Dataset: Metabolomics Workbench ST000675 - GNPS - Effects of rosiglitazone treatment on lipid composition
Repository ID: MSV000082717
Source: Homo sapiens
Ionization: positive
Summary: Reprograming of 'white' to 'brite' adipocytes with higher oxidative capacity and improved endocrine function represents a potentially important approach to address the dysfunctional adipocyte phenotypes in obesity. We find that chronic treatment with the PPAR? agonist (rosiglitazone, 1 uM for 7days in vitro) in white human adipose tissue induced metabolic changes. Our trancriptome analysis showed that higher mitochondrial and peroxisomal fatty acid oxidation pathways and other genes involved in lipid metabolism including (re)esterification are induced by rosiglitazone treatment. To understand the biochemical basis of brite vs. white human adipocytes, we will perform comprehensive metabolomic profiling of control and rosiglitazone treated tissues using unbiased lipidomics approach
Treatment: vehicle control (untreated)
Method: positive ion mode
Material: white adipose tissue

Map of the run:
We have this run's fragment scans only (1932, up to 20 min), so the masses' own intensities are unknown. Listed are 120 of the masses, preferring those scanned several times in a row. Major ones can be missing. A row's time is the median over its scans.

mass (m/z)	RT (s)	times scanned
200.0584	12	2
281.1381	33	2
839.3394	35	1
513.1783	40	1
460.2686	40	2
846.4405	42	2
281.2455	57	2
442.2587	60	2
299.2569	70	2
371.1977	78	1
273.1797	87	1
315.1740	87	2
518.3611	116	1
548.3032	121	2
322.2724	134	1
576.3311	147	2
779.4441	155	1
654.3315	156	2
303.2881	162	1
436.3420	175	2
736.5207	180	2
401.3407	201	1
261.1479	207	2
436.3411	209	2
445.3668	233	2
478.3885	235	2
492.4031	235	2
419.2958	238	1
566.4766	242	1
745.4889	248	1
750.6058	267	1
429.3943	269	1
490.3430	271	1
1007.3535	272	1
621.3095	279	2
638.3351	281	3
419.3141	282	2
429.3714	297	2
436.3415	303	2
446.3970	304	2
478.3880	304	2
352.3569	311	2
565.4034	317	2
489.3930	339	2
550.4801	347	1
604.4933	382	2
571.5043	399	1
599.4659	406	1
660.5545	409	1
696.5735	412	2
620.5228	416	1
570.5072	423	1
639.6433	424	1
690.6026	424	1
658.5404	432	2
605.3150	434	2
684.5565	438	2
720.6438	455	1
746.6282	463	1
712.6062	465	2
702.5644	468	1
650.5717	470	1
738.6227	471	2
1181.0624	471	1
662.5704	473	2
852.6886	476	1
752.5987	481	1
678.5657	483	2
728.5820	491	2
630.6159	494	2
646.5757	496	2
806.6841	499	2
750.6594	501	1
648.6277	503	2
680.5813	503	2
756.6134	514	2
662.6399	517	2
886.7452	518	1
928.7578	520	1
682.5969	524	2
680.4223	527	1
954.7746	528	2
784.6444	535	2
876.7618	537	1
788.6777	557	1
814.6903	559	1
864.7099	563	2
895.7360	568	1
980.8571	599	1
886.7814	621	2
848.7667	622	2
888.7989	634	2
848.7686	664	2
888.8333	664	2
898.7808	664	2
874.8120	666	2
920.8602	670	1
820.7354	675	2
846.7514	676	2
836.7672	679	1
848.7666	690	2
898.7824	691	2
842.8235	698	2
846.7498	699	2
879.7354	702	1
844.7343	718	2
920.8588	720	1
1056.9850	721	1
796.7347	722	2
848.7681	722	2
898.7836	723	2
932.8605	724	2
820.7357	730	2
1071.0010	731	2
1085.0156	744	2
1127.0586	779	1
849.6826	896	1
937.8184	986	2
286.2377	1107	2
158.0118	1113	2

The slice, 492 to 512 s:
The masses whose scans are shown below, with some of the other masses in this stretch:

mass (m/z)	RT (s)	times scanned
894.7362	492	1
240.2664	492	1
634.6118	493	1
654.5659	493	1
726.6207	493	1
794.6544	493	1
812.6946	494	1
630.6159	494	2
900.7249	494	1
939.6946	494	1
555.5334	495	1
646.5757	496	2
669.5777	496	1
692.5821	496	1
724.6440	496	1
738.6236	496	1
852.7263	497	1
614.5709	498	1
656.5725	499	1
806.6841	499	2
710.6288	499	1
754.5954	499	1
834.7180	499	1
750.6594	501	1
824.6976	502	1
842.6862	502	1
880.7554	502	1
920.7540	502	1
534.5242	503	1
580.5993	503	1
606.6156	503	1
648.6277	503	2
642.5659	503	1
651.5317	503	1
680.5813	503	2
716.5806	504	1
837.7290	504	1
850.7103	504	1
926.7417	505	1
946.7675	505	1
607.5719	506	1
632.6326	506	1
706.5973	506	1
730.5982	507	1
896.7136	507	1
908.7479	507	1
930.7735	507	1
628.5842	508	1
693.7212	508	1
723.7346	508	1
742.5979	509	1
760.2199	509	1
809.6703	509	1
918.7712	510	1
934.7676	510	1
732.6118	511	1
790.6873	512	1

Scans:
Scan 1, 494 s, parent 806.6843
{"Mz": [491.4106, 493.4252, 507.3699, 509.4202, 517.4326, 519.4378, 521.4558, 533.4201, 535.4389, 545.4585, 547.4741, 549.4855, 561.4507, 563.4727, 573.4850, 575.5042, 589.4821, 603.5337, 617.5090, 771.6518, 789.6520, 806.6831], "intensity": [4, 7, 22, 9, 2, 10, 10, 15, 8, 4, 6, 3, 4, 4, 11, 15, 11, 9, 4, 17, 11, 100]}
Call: Tentative composition C49H92NO7+.
Annotated peaks:
491.4106 C31H55O4+
493.4252 C31H57O4+
507.3699 C30H51O6+
509.4202 C31H57O5+
519.4378 C33H59O4+
521.4558 C33H61O4+
533.4201 C33H57O5+
535.4389 C33H59O5+
545.4585 C35H61O4+
547.4741 C35H63O4+
549.4855 C35H65O4+
561.4507 C35H61O5+
573.4850 C37H65O4+
575.5042 C37H67O4+
589.4821 C37H65O5+
603.5337 C39H71O4+
771.6518 C49H87O6+ loss of H2O + NH3
806.6831 C49H92NO7+ precursor

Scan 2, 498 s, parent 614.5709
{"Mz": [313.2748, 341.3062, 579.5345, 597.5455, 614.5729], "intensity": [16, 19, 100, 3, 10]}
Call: Tentative composition C37H76NO5+.
Annotated peaks:
313.2748 C19H37O3+
341.3062 C21H41O3+
579.5345 C37H71O4+ loss of H2O + NH3
614.5729 C37H76NO5+ precursor

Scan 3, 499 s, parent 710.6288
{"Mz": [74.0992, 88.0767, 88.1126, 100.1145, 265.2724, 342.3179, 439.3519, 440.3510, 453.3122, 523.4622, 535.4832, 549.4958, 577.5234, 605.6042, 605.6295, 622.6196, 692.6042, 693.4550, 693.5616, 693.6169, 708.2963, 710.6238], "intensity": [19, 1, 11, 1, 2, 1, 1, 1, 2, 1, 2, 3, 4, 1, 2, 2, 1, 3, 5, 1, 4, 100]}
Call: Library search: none. No confident formula. By mass alone: 88.1126 C5H14N+, 88.0767 C4H10NO+.

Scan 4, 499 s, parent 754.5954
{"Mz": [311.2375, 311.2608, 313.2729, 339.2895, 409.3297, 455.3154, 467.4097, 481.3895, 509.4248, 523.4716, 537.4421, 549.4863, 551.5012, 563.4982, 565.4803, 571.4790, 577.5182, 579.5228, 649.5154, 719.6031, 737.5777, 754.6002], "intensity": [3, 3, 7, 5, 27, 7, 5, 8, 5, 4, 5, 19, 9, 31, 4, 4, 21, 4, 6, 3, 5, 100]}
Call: Tentative composition C47H80NO6+. This scan alone may not settle the call.
Annotated peaks:
311.2375 C22H31O+
313.2729 C19H37O3+
339.2895 C21H39O3+
409.3297 C25H45O4+
455.3154 C29H43O4+
467.4097 C29H55O4+
481.3895 C29H53O5+
509.4248 C34H55NO2+•
523.4716 C33H63O4+
537.4421 C32H59NO5+•
549.4863 C35H65O4+
551.5012 C35H67O4+
565.4803 C35H65O5+
577.5182 C37H69O4+
649.5154 C43H69O4+
754.6002 C47H80NO6+ precursor

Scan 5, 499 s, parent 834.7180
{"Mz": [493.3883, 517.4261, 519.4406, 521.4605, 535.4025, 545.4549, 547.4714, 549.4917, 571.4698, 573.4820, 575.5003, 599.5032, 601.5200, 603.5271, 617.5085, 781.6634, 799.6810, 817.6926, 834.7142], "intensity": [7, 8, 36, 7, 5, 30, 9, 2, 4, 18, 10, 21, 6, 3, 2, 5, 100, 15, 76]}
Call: Tentative composition C51H96NO7+.
Annotated peaks:
493.3883 C30H53O5+
517.4261 C33H57O4+
519.4406 C33H59O4+
521.4605 C33H61O4+
535.4025 C32H55O6+
545.4549 C35H61O4+
547.4714 C35H63O4+
575.5003 C37H67O4+
601.5200 C39H69O4+
799.6810 C51H91O6+ loss of H2O + NH3
817.6926 C51H93O7+ loss of NH3
834.7142 C51H96NO7+ precursor

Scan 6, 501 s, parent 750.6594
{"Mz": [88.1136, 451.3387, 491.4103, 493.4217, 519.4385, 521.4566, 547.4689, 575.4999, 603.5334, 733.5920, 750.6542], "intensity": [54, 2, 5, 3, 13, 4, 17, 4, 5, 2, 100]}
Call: Tentative composition C46H88NO6+.

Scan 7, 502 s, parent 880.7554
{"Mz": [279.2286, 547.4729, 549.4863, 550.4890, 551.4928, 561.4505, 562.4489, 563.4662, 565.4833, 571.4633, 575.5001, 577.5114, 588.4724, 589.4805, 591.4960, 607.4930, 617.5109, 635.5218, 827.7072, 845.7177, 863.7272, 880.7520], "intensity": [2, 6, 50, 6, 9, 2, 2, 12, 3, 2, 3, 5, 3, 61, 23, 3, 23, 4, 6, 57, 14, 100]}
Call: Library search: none. No confident formula. Precursor loses NH3 to 863.7272, H2O + NH3 to 845.7177.

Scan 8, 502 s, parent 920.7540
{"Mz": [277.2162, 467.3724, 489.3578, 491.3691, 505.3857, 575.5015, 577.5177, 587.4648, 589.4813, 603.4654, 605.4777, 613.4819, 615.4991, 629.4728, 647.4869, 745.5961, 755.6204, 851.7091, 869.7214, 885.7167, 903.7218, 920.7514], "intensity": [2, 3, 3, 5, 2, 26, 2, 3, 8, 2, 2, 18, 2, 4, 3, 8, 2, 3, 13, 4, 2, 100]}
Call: Tentative composition C55H102NO9+.
Annotated peaks:
277.2162 C18H29O2+
467.3724 C28H51O5+
489.3578 C30H49O5+
491.3691 C37H47+
575.5015 C37H67O4+
577.5177 C37H69O4+
587.4648 C37H63O5+
589.4813 C37H65O5+
603.4654 C37H63O6+
605.4777 C37H65O6+
615.4991 C39H67O5+
647.4869 C39H67O7+
745.5961 C46H81O7+
885.7167 C55H97O8+ loss of H2O + NH3
903.7218 C55H99O9+ loss of NH3
920.7514 C55H102NO9+ precursor

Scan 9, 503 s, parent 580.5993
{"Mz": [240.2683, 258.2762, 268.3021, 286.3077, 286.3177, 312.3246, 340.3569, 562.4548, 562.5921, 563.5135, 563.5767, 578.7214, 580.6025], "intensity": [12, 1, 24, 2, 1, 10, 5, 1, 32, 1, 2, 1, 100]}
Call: Ion C38H78NO2+, likely [M+H]+ of C38H77NO2; structure open.
Chance of each structure for C38H77NO2 [M+H]+:
N-[(2S,3R)-3-hydroxyoctadecan-2-yl]icosanamide, CCCCCCCCCCCCCCCCCCCC(=O)NC(C)C(O)CCCCCCCCCCCCCCC (0.29)
N-(1-hydroxyoctadecan-2-yl)icosanamide, CCCCCCCCCCCCCCCCCCCC(=O)NC(CO)CCCCCCCCCCCCCCCC (0.10)
something else (0.61)
Annotated peaks:
240.2683 C16H34N+
312.3246 C20H42NO+
340.3569 C22H46NO+
562.5921 C38H76NO+ loss of H2O
563.5767 C38H75O2+ loss of NH3
580.6025 C38H78NO2+ precursor

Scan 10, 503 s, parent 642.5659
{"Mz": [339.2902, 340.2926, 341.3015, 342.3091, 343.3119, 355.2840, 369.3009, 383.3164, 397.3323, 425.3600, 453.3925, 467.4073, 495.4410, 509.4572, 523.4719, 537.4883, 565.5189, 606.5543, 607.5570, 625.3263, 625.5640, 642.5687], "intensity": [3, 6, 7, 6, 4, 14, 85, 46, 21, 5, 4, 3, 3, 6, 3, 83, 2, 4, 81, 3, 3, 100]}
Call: Composition C38H76NO6+; not identified further. Likely class: Glycerolipids.
Annotated peaks:
355.2840 C21H39O4+
369.3009 C22H41O4+
383.3164 C23H43O4+
397.3323 C24H45O4+
425.3600 C26H49O4+
453.3925 C28H53O4+
509.4572 C32H61O4+
537.4883 C34H65O4+
642.5687 C38H76NO6+ precursor

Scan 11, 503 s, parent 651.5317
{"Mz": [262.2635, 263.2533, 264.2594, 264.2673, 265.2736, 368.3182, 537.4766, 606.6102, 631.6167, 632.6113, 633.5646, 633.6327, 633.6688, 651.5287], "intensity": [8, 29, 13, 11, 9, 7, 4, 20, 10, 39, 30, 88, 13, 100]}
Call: Composition C41H72NaO4+; not identified further. This ion alone may not settle the call. Some main peaks are unassigned, so the spectrum may be mixed.

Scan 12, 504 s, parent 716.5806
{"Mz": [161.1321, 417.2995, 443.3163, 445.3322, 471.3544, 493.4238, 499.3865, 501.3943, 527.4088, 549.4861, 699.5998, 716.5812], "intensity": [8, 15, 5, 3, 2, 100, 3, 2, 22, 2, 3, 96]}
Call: Tentative composition C44H78NO6+.
Annotated peaks:
161.1321 C12H17+
417.2995 C26H41O4+
443.3163 C28H43O4+
493.4238 C31H57O4+
527.4088 C34H55O4+
716.5812 C44H78NO6+ precursor

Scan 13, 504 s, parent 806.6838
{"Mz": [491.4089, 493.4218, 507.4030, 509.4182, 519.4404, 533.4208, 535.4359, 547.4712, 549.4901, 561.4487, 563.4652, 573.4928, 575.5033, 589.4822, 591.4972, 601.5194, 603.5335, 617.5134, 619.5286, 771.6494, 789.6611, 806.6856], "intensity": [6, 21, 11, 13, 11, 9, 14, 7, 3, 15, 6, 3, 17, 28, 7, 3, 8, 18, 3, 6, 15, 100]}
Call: Tentative composition C49H92NO7+.
Annotated peaks:
491.4089 C31H55O4+
493.4218 C31H57O4+
507.4030 C31H55O5+
509.4182 C31H57O5+
519.4404 C33H59O4+
533.4208 C33H57O5+
535.4359 C33H59O5+
547.4712 C35H63O4+
549.4901 C35H65O4+
561.4487 C35H61O5+
563.4652 C35H63O5+
575.5033 C37H67O4+
589.4822 C37H65O5+
591.4972 C37H67O5+
601.5194 C39H69O4+
603.5335 C39H71O4+
617.5134 C39H69O5+
619.5286 C39H71O5+
771.6494 C49H87O6+ loss of H2O + NH3
789.6611 C49H89O7+ loss of NH3
806.6856 C49H92NO7+ precursor

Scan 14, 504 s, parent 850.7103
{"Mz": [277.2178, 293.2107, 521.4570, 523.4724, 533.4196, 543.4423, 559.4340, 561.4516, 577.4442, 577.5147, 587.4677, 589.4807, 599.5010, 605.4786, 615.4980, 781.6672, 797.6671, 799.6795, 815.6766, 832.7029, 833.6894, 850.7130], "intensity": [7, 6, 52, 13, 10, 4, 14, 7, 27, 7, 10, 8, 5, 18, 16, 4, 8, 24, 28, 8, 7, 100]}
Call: Ion C51H96NO8+, likely [M+NH4]+ of C51H92O8; structure open.
Annotated peaks:
277.2178 C18H29O2+
293.2107 C18H29O3+
521.4570 C33H61O4+
523.4724 C33H63O4+
533.4196 C33H57O5+
561.4516 C35H61O5+
577.4442 C35H61O6+
577.5147 C37H69O4+
589.4807 C37H65O5+
605.4786 C37H65O6+
797.6671 C51H89O6+ loss of 2 H2O + NH3
815.6766 C51H91O7+ loss of H2O + NH3
832.7029 C51H94NO7+ loss of H2O
833.6894 C51H93O8+ loss of NH3
850.7130 C51H96NO8+ precursor

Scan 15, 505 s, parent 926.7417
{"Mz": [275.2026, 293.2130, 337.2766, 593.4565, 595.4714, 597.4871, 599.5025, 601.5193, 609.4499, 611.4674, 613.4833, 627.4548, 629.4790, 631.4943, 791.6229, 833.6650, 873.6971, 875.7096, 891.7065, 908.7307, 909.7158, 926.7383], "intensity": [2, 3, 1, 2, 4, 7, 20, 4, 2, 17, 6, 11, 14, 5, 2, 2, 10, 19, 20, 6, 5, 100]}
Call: Composition C55H101NNaO8+; not identified further. This ion alone may not settle the call.
Annotated peaks:
275.2026 C18H27O2+
293.2130 C18H29O3+
593.4565 C37H62NaO4+
595.4714 C37H64NaO4+
609.4499 C37H62NaO5+
611.4674 C37H64NaO5+
627.4548 C37H64NaO6+
908.7307 C55H99NNaO7+ loss of H2O
909.7158 C55H98NaO8+ loss of NH3
926.7383 C55H101NNaO8+ precursor

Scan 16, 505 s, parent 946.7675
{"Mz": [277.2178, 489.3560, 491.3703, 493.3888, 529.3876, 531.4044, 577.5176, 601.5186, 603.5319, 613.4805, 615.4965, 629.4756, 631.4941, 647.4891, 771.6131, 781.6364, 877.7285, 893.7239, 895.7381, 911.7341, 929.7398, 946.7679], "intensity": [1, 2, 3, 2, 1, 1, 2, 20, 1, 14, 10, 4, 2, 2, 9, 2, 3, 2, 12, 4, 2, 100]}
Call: Tentative composition C57H104NO9+.
Annotated peaks:
277.2178 C18H29O2+
489.3560 C30H49O5+
493.3888 C30H53O5+
529.3876 C33H53O5+
531.4044 C33H55O5+
577.5176 C37H69O4+
601.5186 C39H69O4+
603.5319 C39H71O4+
613.4805 C39H65O5+
615.4965 C39H67O5+
629.4756 C39H65O6+
631.4941 C39H67O6+
647.4891 C39H67O7+
771.6131 C48H83O7+
893.7239 C57H97O7+ loss of 2 H2O + NH3
911.7341 C57H99O8+ loss of H2O + NH3
929.7398 C57H101O9+ loss of NH3
946.7679 C57H104NO9+ precursor

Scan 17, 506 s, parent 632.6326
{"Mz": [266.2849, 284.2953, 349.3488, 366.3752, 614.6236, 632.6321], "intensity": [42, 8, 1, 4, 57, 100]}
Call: Composition C42H82NO2+; not identified further.
Annotated peaks:
266.2849 C18H36N+
284.2953 C18H38NO+
366.3752 C24H48NO+
614.6236 C42H80NO+ loss of H2O
632.6321 C42H82NO2+ precursor

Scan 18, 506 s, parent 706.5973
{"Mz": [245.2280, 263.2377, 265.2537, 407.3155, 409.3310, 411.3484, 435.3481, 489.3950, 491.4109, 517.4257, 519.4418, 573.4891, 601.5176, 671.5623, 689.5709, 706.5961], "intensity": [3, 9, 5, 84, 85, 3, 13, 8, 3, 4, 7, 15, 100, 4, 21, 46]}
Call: [M+NH4]+ of TG 40:3, C43H76O6 (rule-based lipid annotation). Only the total of carbons and double bonds is known.
Annotated peaks:
263.2377 C18H31O+
265.2537 C18H33O+
407.3155 C25H43O4+
409.3310 C25H45O4+
435.3481 C27H47O4+
489.3950 C31H53O4+
519.4418 C33H59O4+
573.4891 C37H65O4+
601.5176 C39H69O4+
689.5709 C43H77O6+ loss of NH3
706.5961 C43H80NO6+ precursor

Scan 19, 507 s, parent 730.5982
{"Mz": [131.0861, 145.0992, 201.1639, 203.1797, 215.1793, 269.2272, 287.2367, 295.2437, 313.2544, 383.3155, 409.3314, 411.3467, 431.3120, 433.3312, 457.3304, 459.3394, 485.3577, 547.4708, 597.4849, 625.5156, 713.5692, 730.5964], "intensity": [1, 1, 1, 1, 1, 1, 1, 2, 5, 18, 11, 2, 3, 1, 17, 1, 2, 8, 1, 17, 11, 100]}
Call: triacylglycerol; TG 42:5; C45H76O6; [M+NH4]+.
Annotated peaks:
131.0861 C10H11+
201.1639 C15H21+
203.1797 C15H23+
215.1793 C16H23+
269.2272 C20H29+
287.2367 C20H31O+
295.2437 C22H31+
313.2544 C22H33O+
383.3155 C23H43O4+
409.3314 C25H45O4+
411.3467 C25H47O4+
433.3312 C27H45O4+
457.3304 C29H45O4+
547.4708 C35H63O4+
597.4849 C39H65O4+
625.5156 C41H69O4+
713.5692 C45H77O6+ loss of NH3
730.5964 C45H80NO6+ precursor

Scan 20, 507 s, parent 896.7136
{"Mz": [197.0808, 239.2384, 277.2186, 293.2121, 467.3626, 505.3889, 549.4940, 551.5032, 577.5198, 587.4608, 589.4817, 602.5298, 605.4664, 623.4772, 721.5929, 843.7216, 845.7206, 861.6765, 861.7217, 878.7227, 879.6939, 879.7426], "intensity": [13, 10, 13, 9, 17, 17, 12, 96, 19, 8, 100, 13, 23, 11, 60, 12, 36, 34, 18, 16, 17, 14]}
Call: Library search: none. No confident formula. Precursor loses NH3 to 879.6939, H2O + NH3 to 861.6765.

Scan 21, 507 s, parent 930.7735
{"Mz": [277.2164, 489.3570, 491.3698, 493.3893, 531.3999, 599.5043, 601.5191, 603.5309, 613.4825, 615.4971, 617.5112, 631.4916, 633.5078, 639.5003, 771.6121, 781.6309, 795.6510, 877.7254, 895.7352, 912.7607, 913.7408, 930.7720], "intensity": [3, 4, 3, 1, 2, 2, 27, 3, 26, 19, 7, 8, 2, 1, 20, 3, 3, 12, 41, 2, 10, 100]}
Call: Ion C57H104NO8+, likely [M+NH4]+ of C57H100O8; structure open. Likely class: Glycerolipids.
Annotated peaks:
277.2164 C18H29O2+
489.3570 C30H49O5+
599.5043 C39H67O4+
601.5191 C39H69O4+
603.5309 C39H71O4+
613.4825 C39H65O5+
615.4971 C39H67O5+
617.5112 C39H69O5+
631.4916 C39H67O6+
633.5078 C39H69O6+
771.6121 C48H83O7+
877.7254 C57H97O6+ loss of 2 H2O + NH3
895.7352 C57H99O7+ loss of H2O + NH3
930.7720 C57H104NO8+ precursor

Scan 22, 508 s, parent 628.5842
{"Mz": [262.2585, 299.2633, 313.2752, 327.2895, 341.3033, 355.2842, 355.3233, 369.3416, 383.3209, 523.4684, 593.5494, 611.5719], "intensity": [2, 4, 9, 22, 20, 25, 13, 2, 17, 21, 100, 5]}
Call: Fragments are those of a diacylglycerol. Mass fits DG 35:0, C38H74O5, as [M+NH4]+. Only the total of carbons and double bonds is known.
Annotated peaks:
313.2752 C19H37O3+
327.2895 C20H39O3+
341.3033 C21H41O3+
355.3233 C22H43O3+
593.5494 C38H73O4+ loss of H2O + NH3

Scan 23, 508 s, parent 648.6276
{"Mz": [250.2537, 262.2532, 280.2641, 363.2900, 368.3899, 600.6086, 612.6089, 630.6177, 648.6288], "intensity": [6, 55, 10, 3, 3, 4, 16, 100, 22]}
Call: Ion C42H82NO3+, likely [M+H]+ of C42H81NO3; structure open. Likely class: Sphingolipids.
Annotated peaks:
250.2537 C17H32N+
262.2532 C18H32N+
280.2641 C18H34NO+
600.6086 C41H78NO+ loss of CH4O2
612.6089 C42H78NO+ loss of 2 H2O
630.6177 C42H80NO2+ loss of H2O
648.6288 C42H82NO3+ precursor

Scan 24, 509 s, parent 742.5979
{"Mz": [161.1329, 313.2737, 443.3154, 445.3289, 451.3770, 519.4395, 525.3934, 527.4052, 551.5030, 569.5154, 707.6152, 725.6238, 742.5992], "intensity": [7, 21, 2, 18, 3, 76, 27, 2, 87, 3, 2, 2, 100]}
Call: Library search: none. Candidate ion formulas, none certain: C46H80NO6+ 0.40. By mass alone: 161.1329 C12H17+.

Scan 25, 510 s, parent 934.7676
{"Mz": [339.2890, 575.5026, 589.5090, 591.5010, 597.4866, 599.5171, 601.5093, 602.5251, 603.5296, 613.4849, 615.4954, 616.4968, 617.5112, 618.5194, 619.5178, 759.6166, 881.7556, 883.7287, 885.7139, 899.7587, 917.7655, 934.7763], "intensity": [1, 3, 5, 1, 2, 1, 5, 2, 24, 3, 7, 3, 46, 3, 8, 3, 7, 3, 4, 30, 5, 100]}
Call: Tentative composition C56H104NO9+.
Annotated peaks:
575.5026 C37H67O4+
589.5090 C37H67NO4+•
601.5093 C38H67NO4+•
615.4954 C39H67O5+
617.5112 C39H69O5+
759.6166 C47H83O7+
885.7139 C55H97O8+
899.7587 C56H101NO7+•
934.7763 C56H104NO9+ precursor

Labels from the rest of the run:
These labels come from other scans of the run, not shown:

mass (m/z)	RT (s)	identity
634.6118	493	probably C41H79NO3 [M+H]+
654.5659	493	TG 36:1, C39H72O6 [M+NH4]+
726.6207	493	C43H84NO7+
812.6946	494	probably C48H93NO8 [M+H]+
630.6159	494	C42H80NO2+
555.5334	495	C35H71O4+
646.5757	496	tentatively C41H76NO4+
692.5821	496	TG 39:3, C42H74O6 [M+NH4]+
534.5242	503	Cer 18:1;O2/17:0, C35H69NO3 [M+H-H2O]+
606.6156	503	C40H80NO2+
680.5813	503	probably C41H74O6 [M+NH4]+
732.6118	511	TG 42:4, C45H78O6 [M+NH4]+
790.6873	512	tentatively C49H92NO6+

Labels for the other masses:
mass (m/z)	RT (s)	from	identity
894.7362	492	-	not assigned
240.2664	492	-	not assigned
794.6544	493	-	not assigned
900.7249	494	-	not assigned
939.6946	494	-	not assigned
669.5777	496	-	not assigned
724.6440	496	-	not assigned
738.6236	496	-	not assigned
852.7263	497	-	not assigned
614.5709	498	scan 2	tentatively C37H76NO5+
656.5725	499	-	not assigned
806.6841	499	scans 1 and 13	tentatively C49H92NO7+
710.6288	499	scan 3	not assigned
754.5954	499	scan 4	tentatively C47H80NO6+
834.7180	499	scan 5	tentatively C51H96NO7+
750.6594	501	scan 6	tentatively C46H88NO6+
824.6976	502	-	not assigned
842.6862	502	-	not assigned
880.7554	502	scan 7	not assigned
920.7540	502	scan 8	tentatively C55H102NO9+
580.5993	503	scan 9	probably C38H77NO2 [M+H]+
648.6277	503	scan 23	probably C42H81NO3 [M+H]+
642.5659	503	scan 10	C38H76NO6+
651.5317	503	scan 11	probably C41H72NaO4+ (the spectrum may be mixed)
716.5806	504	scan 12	tentatively C44H78NO6+
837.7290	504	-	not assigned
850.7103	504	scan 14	probably C51H92O8 [M+NH4]+
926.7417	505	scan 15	probably C55H101NNaO8+
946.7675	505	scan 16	tentatively C57H104NO9+
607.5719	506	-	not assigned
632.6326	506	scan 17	C42H82NO2+
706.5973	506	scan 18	TG 40:3, C43H76O6 [M+NH4]+
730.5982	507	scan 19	TG 42:5, C45H76O6 [M+NH4]+
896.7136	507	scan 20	not assigned
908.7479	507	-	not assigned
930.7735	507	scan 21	probably C57H100O8 [M+NH4]+
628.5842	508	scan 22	DG 35:0, C38H74O5 [M+NH4]+
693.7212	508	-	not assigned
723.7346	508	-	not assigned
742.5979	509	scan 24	not assigned
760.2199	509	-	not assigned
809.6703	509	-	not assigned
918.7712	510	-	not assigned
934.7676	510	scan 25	tentatively C56H104NO9+